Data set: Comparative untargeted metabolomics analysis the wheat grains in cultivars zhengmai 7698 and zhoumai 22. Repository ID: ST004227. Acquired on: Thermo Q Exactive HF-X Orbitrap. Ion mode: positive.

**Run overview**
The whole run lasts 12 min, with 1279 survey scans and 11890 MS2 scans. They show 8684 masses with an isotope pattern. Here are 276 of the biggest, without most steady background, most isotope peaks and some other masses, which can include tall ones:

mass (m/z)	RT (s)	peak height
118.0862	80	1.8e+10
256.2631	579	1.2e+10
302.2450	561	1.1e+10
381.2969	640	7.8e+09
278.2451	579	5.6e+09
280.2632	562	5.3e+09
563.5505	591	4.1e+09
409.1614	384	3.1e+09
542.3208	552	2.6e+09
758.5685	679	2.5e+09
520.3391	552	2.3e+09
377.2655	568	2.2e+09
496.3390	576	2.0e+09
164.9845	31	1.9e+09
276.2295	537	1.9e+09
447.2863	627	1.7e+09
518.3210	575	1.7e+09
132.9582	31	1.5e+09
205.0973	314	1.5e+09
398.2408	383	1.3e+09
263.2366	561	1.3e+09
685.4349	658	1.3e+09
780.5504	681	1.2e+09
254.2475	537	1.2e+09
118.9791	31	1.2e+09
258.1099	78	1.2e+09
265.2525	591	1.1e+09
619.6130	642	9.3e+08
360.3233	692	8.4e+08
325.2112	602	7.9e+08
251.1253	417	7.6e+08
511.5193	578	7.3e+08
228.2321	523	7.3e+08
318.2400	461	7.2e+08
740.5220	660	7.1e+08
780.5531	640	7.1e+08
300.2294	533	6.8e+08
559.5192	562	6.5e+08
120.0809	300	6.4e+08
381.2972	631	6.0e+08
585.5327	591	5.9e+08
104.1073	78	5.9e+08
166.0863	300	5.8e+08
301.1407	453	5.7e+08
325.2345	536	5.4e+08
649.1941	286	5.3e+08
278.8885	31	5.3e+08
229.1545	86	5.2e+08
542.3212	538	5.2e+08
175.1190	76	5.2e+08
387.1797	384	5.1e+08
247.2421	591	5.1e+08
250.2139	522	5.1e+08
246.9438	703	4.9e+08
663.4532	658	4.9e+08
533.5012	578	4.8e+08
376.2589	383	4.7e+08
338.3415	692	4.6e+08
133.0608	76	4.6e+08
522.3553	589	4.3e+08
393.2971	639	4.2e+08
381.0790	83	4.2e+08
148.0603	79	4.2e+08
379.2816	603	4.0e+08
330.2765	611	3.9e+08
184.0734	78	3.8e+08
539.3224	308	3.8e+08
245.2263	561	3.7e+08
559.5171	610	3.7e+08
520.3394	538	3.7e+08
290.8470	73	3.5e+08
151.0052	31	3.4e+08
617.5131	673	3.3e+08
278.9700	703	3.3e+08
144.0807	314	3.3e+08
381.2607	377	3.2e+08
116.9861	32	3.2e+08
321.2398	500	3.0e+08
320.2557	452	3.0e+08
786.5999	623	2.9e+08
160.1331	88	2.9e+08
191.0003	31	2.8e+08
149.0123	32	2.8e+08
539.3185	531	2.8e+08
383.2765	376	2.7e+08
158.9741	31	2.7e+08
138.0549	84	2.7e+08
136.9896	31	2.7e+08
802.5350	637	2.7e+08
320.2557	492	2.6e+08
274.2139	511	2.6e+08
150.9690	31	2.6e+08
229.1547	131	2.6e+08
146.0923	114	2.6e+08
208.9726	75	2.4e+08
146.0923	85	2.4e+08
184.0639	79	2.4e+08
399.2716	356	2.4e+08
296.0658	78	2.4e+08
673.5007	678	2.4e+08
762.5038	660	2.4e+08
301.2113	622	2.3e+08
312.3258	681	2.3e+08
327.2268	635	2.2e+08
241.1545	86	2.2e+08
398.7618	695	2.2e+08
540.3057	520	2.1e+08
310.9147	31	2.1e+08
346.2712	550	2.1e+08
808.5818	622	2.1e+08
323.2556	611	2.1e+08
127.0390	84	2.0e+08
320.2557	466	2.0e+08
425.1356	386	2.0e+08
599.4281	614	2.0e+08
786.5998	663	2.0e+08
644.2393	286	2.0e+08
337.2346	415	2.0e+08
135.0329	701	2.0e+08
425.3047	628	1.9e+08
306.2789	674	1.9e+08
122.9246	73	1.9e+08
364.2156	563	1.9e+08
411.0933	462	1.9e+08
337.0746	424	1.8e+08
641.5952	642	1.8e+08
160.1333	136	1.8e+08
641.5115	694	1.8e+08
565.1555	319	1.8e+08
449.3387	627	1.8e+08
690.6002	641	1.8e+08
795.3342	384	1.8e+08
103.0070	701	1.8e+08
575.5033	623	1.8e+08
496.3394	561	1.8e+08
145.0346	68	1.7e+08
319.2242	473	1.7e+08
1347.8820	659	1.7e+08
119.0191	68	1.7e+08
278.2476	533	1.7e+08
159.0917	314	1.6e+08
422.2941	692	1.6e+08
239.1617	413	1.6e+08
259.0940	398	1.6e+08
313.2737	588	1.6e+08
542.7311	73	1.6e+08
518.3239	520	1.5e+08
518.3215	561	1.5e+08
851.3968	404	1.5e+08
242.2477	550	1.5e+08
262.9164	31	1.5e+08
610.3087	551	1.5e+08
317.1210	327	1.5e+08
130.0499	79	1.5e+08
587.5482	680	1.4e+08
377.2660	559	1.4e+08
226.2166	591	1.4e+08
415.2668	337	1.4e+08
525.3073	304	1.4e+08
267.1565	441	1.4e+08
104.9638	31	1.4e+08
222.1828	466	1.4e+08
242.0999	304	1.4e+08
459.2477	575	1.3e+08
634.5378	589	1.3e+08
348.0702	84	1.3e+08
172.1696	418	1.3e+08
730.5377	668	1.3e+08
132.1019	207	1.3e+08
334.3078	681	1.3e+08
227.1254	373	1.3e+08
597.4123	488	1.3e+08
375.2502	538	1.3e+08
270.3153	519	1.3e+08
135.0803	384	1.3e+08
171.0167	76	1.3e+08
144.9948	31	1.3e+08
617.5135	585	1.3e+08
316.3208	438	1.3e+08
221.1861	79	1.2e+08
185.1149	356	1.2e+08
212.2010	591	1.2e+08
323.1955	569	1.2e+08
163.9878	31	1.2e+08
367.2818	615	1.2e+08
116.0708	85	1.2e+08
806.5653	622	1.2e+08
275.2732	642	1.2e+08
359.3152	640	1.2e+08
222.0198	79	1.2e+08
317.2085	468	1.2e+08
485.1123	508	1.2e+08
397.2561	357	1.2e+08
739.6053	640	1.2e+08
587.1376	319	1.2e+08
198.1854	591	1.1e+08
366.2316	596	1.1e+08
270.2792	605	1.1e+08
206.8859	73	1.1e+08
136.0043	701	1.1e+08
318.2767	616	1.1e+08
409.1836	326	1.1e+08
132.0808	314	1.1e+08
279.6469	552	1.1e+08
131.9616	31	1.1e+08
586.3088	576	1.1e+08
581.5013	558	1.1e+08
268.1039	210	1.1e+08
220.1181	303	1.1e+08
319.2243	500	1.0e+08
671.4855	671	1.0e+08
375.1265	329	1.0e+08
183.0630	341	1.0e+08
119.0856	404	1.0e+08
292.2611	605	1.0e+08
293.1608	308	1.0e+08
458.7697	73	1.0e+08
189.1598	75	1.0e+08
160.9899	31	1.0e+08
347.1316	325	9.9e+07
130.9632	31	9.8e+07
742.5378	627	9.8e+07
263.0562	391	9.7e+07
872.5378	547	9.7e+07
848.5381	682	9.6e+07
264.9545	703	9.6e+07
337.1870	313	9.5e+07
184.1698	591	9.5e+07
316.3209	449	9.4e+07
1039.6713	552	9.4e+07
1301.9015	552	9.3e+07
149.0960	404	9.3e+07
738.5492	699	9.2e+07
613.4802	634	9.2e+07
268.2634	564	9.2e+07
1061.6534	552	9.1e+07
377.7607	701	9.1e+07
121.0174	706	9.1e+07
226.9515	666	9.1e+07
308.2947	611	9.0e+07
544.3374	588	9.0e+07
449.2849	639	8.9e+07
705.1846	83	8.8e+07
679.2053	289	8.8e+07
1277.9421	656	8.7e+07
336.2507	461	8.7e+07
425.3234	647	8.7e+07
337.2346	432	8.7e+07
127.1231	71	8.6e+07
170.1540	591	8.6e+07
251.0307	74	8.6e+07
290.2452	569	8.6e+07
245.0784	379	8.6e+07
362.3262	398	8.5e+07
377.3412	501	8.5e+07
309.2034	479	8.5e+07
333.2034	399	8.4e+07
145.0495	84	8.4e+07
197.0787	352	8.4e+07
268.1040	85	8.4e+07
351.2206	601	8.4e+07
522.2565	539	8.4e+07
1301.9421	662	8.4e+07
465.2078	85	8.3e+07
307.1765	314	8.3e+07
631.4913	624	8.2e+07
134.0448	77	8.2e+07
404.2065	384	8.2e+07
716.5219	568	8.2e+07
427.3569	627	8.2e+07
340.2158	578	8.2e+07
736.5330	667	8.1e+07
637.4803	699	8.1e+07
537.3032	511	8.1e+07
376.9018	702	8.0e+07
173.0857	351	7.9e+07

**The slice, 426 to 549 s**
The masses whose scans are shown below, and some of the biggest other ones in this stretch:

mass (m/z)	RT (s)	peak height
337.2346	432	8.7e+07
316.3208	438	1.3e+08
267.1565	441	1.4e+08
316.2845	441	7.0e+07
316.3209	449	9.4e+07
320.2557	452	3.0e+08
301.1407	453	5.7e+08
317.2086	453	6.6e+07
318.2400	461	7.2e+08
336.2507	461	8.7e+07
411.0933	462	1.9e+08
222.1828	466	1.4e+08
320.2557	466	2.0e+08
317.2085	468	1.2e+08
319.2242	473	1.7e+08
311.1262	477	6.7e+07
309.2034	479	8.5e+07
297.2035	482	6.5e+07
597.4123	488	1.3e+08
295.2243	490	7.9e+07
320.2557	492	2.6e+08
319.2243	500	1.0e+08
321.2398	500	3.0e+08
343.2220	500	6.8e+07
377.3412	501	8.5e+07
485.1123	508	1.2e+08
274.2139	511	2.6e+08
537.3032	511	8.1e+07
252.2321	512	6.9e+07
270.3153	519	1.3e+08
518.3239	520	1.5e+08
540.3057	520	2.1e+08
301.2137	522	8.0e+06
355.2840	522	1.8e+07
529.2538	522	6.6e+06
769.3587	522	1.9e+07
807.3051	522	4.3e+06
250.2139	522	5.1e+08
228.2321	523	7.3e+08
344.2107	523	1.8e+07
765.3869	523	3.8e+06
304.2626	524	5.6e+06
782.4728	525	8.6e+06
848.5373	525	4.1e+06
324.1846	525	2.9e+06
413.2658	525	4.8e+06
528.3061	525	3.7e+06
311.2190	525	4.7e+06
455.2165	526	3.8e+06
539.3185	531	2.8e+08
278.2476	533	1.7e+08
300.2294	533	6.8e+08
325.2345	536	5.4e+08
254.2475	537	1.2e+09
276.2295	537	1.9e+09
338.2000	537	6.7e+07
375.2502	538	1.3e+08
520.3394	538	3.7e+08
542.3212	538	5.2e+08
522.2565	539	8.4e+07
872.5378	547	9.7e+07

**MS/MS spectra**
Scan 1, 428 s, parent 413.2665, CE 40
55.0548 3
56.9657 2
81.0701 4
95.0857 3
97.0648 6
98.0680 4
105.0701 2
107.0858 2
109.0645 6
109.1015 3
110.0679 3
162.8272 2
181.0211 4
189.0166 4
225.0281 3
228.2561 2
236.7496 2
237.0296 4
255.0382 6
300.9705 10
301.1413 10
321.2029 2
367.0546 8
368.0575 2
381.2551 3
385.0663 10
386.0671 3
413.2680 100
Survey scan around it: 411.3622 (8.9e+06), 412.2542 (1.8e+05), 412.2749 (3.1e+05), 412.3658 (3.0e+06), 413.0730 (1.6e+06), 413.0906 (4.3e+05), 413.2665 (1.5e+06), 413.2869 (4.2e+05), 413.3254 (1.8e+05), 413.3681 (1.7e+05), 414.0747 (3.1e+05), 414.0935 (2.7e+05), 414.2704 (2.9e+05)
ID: Ion formula C24H38NaO4+; adduct and structure open. A better scan would help confirm this. The spectrum may be mixed.

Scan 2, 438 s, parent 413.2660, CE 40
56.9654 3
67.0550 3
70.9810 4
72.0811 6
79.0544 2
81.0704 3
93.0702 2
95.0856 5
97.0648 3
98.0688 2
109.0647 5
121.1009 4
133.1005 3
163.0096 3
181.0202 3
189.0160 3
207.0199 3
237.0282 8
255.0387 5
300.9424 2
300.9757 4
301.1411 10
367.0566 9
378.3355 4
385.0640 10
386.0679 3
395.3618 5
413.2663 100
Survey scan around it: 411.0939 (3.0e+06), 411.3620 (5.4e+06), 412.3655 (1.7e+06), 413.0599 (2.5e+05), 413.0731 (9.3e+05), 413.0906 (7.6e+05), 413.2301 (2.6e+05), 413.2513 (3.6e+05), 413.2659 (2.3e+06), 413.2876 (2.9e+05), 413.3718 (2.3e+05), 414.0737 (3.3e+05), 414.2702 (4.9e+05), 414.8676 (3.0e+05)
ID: Likely formula C24H38O4 ([M+Na]+, ion C24H38NaO4+). The spectrum may be mixed.

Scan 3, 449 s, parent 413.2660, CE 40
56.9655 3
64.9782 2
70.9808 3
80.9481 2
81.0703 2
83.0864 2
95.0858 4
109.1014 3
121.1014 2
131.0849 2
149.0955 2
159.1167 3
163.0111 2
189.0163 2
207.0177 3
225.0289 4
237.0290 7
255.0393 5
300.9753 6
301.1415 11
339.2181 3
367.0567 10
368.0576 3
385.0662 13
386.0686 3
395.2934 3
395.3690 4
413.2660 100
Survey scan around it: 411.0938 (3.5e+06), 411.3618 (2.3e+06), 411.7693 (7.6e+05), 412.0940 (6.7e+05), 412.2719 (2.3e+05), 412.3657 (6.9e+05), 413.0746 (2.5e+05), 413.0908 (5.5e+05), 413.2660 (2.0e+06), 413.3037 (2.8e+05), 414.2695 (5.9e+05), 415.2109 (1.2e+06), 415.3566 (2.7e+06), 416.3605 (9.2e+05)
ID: Small ions: 159.1167 C12H15+, 121.1014 C9H13+, 109.1014 C8H13+, 95.0858 C7H11+, 83.0864 C6H11+, 81.0703 C6H9+. Formula: undetermined. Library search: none.

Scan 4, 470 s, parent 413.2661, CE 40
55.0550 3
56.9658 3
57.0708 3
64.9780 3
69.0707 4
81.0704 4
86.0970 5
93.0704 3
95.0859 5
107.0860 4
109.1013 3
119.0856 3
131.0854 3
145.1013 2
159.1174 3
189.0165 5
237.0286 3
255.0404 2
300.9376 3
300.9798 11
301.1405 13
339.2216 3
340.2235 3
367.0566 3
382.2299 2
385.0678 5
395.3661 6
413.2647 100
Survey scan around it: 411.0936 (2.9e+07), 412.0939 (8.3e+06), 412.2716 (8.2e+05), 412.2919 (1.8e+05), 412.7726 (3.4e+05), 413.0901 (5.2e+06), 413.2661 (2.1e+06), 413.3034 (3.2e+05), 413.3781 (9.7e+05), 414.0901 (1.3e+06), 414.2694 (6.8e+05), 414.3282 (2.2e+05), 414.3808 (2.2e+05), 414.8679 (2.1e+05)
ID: Small ions: 159.1174 C12H15+, 145.1013 C11H13+, 131.0854 C10H11+, 119.0856 C9H11+, 109.1013 C8H13+, 107.0860 C8H11+, 95.0859 C7H11+, 93.0704 C7H9+, 86.0970 C5H12N+, 81.0704 C6H9+, 69.0707 C5H9+, 57.0708 C4H9+, 55.0550 C4H7+. Formula: undetermined. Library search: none. The spectrum may be mixed.

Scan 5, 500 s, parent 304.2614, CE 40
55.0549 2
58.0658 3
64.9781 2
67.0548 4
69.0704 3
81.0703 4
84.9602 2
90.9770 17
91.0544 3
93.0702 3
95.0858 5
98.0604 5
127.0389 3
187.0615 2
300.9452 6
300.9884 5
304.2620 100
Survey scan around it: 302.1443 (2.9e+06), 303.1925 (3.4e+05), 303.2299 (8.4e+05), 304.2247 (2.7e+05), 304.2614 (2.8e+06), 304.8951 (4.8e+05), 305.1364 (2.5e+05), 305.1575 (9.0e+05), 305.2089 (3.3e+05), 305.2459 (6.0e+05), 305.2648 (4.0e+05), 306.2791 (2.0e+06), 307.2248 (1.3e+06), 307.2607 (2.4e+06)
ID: Small ions: 98.0604 C5H8NO+, 95.0858 C7H11+, 93.0702 C7H9+, 91.0544 C7H7+, 81.0703 C6H9+, 69.0704 C5H9+, 67.0548 C5H7+, 58.0658 C3H8N+, 55.0549 C4H7+. Formula: undetermined. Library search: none.

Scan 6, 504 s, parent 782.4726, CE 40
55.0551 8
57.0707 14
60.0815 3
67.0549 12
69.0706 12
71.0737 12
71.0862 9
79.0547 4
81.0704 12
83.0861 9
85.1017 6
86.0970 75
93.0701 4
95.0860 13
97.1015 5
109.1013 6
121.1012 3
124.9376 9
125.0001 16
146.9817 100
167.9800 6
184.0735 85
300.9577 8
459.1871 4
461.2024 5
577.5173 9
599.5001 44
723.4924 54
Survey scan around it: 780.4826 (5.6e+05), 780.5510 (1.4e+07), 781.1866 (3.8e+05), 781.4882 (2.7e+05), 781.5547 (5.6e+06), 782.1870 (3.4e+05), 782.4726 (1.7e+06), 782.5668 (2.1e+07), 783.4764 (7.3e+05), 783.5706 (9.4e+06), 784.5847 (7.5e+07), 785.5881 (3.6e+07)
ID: Small ions: 109.1013 C8H13+, 95.0860 C7H11+, 86.0970 C5H12N+, 85.1017 C6H13+, 83.0861 C6H11+, 81.0704 C6H9+, 71.0862 C5H11+, 69.0706 C5H9+, 67.0549 C5H7+, 57.0707 C4H9+, 55.0551 C4H7+. Formula: undetermined. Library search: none. The spectrum may be mixed.

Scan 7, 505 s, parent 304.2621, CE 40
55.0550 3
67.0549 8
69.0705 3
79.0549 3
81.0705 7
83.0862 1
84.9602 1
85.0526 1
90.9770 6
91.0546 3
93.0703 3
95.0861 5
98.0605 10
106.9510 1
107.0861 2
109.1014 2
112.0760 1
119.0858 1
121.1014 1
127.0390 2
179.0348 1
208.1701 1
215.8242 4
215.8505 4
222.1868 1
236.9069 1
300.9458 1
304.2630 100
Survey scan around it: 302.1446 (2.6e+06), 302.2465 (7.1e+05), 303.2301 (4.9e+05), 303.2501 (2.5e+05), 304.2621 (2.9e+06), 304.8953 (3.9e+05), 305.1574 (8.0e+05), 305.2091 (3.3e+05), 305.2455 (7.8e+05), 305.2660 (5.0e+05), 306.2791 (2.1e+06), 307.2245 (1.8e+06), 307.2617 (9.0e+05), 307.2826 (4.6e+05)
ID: Ion formula probably C20H34NO+. Possibly formed in the source. (p = 0.72).
Fragment ions:
- 55.0550 C4H7+
- 67.0549 C5H7+
- 69.0705 C5H9+
- 79.0549 C6H7+
- 81.0705 C6H9+
- 83.0862 C6H11+
- 91.0546 C7H7+
- 93.0703 C7H9+
- 95.0861 C7H11+
- 98.0605 C5H8NO+
- 107.0861 C8H11+ (C12H23NO lost)
- 109.1014 C8H13+ (C12H21NO lost)
- 112.0760 C6H10NO+ (C14H24 lost)
- 119.0858 C9H11+ (C11H23NO lost)
- 121.1014 C9H13+ (C11H21NO lost)
- 208.1701 C13H22NO+ (C7H12 lost)
- 222.1868 C14H24NO+ (C6H10 lost)
- 304.2630 precursor

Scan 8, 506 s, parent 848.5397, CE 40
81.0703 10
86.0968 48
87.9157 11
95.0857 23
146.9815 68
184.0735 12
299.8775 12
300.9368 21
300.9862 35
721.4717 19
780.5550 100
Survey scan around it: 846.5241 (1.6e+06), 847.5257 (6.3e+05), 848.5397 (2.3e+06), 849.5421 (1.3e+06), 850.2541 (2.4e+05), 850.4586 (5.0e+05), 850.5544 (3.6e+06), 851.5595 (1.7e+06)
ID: Small ions: 95.0857 C7H11+, 86.0968 C5H12N+, 81.0703 C6H9+. Formula: undetermined. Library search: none.

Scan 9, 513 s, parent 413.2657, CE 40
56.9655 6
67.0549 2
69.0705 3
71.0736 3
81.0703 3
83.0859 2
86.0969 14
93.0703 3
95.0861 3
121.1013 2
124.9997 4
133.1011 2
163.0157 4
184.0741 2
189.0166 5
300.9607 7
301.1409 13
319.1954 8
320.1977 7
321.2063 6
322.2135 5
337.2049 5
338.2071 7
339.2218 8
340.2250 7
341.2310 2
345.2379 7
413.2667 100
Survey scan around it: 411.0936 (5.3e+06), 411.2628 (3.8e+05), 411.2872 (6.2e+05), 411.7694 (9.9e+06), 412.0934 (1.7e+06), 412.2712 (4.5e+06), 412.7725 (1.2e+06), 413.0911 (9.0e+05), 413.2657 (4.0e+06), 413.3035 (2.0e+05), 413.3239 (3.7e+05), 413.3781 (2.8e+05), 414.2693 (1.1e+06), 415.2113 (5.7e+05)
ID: Small ions: 133.1011 C10H13+, 121.1013 C9H13+, 95.0861 C7H11+, 93.0703 C7H9+, 86.0969 C5H12N+, 83.0859 C6H11+, 81.0703 C6H9+, 69.0705 C5H9+, 67.0549 C5H7+. Formula: undetermined. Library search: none.

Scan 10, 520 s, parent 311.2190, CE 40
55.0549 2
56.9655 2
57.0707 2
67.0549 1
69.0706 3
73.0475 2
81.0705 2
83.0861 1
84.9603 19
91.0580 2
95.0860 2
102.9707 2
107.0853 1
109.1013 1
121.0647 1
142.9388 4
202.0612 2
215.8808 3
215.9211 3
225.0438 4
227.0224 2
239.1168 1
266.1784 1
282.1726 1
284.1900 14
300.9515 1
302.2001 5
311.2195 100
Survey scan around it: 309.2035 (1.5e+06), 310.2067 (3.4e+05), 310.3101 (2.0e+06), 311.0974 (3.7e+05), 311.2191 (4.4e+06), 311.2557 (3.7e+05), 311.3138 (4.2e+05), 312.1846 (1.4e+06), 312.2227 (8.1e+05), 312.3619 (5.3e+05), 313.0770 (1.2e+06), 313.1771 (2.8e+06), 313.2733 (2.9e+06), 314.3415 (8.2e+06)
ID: Ion formula probably C16H32NaO4+. A better scan would help confirm this.

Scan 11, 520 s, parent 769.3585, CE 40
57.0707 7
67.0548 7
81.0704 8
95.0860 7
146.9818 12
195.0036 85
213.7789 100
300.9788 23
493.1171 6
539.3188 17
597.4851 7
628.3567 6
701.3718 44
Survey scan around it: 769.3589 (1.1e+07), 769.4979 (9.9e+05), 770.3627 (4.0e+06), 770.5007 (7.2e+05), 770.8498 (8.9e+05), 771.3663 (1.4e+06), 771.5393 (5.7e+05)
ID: Small ions: 95.0860 C7H11+, 81.0704 C6H9+, 67.0548 C5H7+, 57.0707 C4H9+. Formula: undetermined. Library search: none.

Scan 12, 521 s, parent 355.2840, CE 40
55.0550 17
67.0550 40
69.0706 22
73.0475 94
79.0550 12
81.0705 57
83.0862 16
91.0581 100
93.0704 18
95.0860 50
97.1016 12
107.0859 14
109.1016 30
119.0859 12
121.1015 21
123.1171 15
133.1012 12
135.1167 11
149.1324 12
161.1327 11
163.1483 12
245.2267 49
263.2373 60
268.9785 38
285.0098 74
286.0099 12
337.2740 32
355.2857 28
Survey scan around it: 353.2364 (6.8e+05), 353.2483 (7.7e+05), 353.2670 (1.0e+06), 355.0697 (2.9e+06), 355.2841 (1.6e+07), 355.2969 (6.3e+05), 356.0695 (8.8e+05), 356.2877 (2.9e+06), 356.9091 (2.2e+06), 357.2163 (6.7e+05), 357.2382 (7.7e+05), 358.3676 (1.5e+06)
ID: Ion formula C21H39O4+; adduct and structure open. (p = 0.92).
Fragment ions:
- 55.0550 C4H7+
- 67.0550 C5H7+
- 69.0706 C5H9+
- 79.0550 C6H7+
- 81.0705 C6H9+
- 83.0862 C6H11+
- 93.0704 C7H9+
- 95.0860 C7H11+
- 97.1016 C7H13+
- 107.0859 C8H11+
- 109.1016 C8H13+
- 119.0859 C9H11+
- 121.1015 C9H13+
- 123.1171 C9H15+
- 133.1012 C10H13+
- 135.1167 C10H15+
- 149.1324 C11H17+
- 161.1327 C12H17+
- 163.1483 C12H19+ (C9H20O4 lost)
- 245.2267 C18H29+
- 263.2373 C18H31O+ (C3H8O3 lost)
- 337.2740 C21H37O3+ (H2O lost)
- 355.2857 precursor

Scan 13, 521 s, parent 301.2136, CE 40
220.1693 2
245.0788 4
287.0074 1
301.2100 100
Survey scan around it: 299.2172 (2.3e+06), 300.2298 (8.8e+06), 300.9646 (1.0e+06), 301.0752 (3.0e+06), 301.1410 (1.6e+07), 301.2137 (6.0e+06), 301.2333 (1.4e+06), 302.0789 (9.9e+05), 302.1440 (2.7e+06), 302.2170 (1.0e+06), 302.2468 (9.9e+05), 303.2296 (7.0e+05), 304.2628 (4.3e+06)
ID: Ion formula probably C18H30NaO2+. Another ion of the same compound would help confirm this. The spectrum may be mixed.

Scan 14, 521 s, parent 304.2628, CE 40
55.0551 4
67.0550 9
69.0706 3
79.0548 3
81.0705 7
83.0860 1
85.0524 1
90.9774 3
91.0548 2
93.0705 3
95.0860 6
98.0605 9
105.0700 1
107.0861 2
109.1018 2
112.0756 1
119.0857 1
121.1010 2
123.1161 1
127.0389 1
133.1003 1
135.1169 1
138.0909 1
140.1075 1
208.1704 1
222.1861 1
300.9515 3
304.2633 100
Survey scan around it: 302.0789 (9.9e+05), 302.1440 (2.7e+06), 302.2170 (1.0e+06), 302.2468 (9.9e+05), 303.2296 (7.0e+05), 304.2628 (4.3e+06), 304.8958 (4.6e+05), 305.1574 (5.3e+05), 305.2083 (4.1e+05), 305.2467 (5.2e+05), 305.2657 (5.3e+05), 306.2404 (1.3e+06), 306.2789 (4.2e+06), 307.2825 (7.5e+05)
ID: Ion formula probably C20H34NO+. (p = 0.59).
Structure candidates for C20H33NO [M+H]+, most likely first:
- CCC=CCC=CCC=CCCCCCCCC1=NCCO1 (in silico), p=12%
- none of these, p=88%
Fragment ions:
- 55.0551 C4H7+
- 67.0550 C5H7+
- 69.0706 C5H9+
- 79.0548 C6H7+
- 81.0705 C6H9+
- 83.0860 C6H11+
- 91.0548 C7H7+
- 93.0705 C7H9+
- 95.0860 C7H11+
- 98.0605 C5H8NO+
- 105.0700 C8H9+ (C12H25NO lost)
- 107.0861 C8H11+ (C12H23NO lost)
- 109.1018 C8H13+ (C12H21NO lost)
- 112.0756 C6H10NO+ (C14H24 lost)
- 119.0857 C9H11+ (C11H23NO lost)
- 121.1010 C9H13+ (C11H21NO lost)
- 135.1169 C10H15+ (C10H19NO lost)
- 138.0909 C8H12NO+ (C12H22 lost)
- 140.1075 C8H14NO+ (C12H20 lost)
- 208.1704 C13H22NO+ (C7H12 lost)
- 222.1861 C14H24NO+ (C6H10 lost)
- 304.2633 precursor

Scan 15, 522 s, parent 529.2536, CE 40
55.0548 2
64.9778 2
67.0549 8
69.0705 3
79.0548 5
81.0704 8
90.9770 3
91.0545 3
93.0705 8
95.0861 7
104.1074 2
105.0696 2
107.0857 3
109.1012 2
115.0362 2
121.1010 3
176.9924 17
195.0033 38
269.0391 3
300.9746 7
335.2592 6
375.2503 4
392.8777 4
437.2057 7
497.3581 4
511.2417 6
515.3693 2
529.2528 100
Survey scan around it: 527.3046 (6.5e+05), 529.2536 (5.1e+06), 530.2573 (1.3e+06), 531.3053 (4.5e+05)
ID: Probably LPG 18:3, C24H43O9P, as [M+Na]+. (p = 0.71).
Fragment ions:
- 55.0548 C4H7+
- 67.0549 C5H7+
- 69.0705 C5H9+
- 79.0548 C6H7+
- 81.0704 C6H9+
- 91.0545 C7H7+
- 93.0705 C7H9+
- 95.0861 C7H11+
- 105.0696 C8H9+
- 107.0857 C8H11+
- 109.1012 C8H13+
- 115.0362 C3H8NaO3+
- 121.1010 C9H13+
- 176.9924 C3H7NaO5P+
- 195.0033 C3H9NaO6P+
- 335.2592 C21H35O3+ (C3H8NaO6P lost)
- 375.2503 C21H36NaO4+ (C3H7O5P lost)
- 437.2057 C21H35NaO6P+ (C3H8O3 lost)
- 529.2528 precursor

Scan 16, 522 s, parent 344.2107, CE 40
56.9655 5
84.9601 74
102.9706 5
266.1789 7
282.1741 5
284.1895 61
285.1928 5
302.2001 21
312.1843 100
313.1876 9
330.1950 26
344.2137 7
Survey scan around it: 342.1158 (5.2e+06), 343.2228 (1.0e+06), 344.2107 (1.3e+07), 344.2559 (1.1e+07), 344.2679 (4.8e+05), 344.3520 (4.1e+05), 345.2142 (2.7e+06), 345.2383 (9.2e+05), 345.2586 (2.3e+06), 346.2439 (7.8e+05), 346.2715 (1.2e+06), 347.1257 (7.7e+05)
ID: Neutral losses: CH4O to 312.1843, C2H2O to 302.2001, C2H4O2 to 284.1895. Formula: undetermined. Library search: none.

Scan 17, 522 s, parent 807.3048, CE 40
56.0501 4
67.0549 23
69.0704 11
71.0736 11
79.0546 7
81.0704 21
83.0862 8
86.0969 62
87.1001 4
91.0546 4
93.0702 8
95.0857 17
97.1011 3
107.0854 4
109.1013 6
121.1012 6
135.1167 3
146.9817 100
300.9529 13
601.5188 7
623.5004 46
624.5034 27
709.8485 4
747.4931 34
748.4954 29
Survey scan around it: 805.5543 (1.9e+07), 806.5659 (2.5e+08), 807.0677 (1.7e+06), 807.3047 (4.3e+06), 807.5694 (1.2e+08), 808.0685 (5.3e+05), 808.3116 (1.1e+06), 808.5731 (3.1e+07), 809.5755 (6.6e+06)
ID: Small ions: 121.1012 C9H13+, 109.1013 C8H13+, 95.0857 C7H11+, 93.0702 C7H9+, 86.0969 C5H12N+, 83.0862 C6H11+, 81.0704 C6H9+, 79.0546 C6H7+, 69.0704 C5H9+, 67.0549 C5H7+. Formula: undetermined. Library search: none. The spectrum may be mixed.

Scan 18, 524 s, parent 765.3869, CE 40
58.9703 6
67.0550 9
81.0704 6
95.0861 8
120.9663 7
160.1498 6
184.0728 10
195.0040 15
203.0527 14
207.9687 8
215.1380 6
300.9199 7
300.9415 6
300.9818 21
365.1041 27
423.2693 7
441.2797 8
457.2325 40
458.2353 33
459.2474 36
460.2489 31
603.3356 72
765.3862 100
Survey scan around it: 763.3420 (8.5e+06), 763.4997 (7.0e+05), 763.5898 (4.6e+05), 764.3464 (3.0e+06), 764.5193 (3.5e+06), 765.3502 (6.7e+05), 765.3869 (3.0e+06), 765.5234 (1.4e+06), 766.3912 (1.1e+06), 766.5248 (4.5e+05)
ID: Ion formula probably C34H62NaO17+. (p = 0.68).
Fragment ions:
- 67.0550 C5H7+
- 81.0704 C6H9+
- 95.0861 C7H11+
- 203.0527 C6H12NaO6+
- 365.1041 C21H17O6+
- 603.3356 C28H52NaO12+ (C6H10O5 lost)
- 765.3862 precursor

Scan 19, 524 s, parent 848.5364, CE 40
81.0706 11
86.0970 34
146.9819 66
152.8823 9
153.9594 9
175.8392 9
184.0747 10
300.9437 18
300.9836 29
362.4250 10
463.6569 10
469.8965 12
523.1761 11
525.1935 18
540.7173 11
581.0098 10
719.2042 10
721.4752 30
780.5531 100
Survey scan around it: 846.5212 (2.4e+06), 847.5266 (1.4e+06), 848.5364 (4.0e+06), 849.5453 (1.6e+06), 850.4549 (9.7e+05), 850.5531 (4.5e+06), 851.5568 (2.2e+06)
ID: Small ions: 86.0970 C5H12N+, 81.0706 C6H9+. Formula: undetermined. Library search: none.

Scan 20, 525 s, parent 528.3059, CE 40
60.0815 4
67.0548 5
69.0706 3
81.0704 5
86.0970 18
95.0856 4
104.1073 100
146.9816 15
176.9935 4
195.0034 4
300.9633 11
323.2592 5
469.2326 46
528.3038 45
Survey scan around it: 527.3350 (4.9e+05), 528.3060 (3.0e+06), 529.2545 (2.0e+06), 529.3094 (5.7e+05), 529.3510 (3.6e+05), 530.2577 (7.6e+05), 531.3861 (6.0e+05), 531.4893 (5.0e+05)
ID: A weak lead: LPC 17:2, C25H48NO7P, [M+Na]+. (p = 0.50).
Fragment ions:
- 67.0548 C5H7+
- 81.0704 C6H9+
- 86.0970 C5H12N+
- 104.1073 C5H14NO+
- 146.9816 C2H5NaO4P+
- 195.0034 C3H9NaO6P+
- 323.2592 C20H35O3+
- 469.2326 C22H39NaO7P+ (C3H9N lost)
- 528.3038 precursor

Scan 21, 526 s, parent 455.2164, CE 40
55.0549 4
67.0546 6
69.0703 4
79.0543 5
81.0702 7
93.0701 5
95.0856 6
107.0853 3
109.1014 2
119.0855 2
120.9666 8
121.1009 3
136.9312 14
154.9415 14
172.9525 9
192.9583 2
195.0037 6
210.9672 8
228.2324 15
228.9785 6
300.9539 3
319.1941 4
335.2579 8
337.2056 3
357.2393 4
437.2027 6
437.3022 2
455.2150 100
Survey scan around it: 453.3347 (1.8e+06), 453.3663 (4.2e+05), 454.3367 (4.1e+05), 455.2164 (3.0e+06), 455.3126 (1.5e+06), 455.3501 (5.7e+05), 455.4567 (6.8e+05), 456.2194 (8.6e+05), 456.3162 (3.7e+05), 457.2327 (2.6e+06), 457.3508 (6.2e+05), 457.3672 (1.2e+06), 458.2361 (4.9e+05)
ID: Neutral losses: H3PO4 to 357.2393. Small ions: 121.1009 C9H13+, 119.0855 C9H11+, 109.1014 C8H13+, 107.0853 C8H11+, 95.0856 C7H11+, 93.0701 C7H9+, 81.0702 C6H9+, 79.0543 C6H7+, 69.0703 C5H9+, 67.0546 C5H7+, 55.0549 C4H7+. Formula: undetermined. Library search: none.

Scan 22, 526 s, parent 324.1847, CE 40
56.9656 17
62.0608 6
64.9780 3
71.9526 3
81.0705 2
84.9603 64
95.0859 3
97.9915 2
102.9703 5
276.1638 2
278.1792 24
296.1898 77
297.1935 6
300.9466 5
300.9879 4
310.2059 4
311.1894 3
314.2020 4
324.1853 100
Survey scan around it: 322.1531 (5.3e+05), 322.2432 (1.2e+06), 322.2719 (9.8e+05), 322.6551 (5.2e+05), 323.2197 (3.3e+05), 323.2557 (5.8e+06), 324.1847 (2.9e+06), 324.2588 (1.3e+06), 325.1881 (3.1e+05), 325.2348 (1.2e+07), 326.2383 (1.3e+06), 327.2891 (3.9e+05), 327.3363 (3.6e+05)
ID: Neutral losses: CO to 296.1898, CH2O2 to 278.1792. Small ions: 62.0608 C2H8NO+. Formula: undetermined. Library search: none.

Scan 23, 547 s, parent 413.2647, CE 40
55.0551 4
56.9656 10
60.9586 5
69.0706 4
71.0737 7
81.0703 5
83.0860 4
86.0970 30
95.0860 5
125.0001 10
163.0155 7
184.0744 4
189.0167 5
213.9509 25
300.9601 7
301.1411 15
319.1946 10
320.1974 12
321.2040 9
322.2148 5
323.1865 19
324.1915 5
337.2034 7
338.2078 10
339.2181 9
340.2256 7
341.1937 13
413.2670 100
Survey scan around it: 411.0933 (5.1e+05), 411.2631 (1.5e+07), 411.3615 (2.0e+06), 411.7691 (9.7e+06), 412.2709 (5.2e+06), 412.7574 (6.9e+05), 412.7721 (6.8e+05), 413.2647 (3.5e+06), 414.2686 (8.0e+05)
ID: Small ions: 95.0860 C7H11+, 86.0970 C5H12N+, 83.0860 C6H11+, 81.0703 C6H9+, 69.0706 C5H9+, 55.0551 C4H7+. Formula: undetermined. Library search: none.

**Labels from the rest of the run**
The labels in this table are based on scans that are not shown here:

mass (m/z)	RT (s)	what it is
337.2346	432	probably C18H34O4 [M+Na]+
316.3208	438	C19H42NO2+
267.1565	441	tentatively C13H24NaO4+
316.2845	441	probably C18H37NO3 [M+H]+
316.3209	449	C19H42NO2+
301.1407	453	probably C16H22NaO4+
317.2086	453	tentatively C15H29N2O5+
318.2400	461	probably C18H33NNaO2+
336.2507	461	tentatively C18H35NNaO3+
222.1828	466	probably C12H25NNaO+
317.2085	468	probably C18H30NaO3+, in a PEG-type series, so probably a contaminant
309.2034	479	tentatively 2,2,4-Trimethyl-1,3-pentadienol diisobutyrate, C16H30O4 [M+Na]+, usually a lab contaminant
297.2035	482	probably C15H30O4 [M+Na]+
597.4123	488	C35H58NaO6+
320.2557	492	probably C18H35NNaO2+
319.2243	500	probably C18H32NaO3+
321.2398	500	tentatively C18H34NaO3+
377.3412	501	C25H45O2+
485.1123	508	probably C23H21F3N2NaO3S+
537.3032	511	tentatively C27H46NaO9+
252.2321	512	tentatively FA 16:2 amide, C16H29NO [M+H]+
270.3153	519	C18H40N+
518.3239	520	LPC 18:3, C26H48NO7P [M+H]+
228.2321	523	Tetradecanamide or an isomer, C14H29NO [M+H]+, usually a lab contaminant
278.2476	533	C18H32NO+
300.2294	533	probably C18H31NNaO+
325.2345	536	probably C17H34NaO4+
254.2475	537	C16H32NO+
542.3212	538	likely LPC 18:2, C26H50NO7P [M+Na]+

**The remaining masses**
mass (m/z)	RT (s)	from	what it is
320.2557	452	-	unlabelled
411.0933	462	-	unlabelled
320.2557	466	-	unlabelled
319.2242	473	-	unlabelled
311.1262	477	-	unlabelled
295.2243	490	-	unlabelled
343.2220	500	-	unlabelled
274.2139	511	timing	probably [M+Na]+ of the molecule that gives 252.2321 (tentatively FA 16:2 amide)
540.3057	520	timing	probably [M+Na]+ of the molecule that gives 518.3239 (LPC 18:3)
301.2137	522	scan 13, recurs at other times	tentatively C18H30NaO2+ (the spectrum may be mixed) (perhaps background, or a peak's tail)
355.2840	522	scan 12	C21H39O4+
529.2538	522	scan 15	likely LPG 18:3, C24H43O9P [M+Na]+
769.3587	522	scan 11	unlabelled
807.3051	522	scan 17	unlabelled
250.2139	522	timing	probably [M+Na]+ of the molecule that gives 228.2321 (Tetradecanamide or an isomer), usually a lab contaminant
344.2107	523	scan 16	unlabelled
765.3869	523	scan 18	tentatively C34H62NaO17+
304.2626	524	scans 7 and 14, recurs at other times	tentatively C20H34NO+ (perhaps background, or a peak's tail)
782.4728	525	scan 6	unlabelled
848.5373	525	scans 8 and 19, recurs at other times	unlabelled (perhaps background, or a peak's tail)
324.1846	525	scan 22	unlabelled
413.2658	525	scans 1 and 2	probably C24H38O4 [M+Na]+ (the spectrum may be mixed)
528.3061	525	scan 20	tentatively LPC 17:2, C25H48NO7P [M+Na]+
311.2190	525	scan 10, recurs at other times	tentatively C16H32NaO4+ (perhaps background, or a peak's tail)
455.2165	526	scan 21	unlabelled
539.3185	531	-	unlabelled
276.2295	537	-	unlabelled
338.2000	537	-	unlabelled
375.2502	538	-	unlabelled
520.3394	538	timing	probably [M+H]+ of the molecule that gives 542.3212 (likely LPC 18:2)
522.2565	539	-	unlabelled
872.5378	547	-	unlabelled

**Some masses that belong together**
- At 512 s, 2 masses probably come from one molecule, tentatively FA 16:2 amide (C16H29NO): 252.2321 [M+H]+ and 274.2139 [M+Na]+.
- At 520 s, 2 masses probably come from one molecule, LPC 18:3 (C26H48NO7P): 518.3239 [M+H]+ and 540.3057 [M+Na]+.
- At 523 s, 2 masses probably come from one molecule, Tetradecanamide or an isomer (C14H29NO), usually a lab contaminant: 228.2321 [M+H]+ and 250.2139 [M+Na]+.
- At 538 s, 2 masses probably come from one molecule, likely LPC 18:2 (C26H50NO7P): 542.3212 [M+Na]+ and 520.3394 [M+H]+.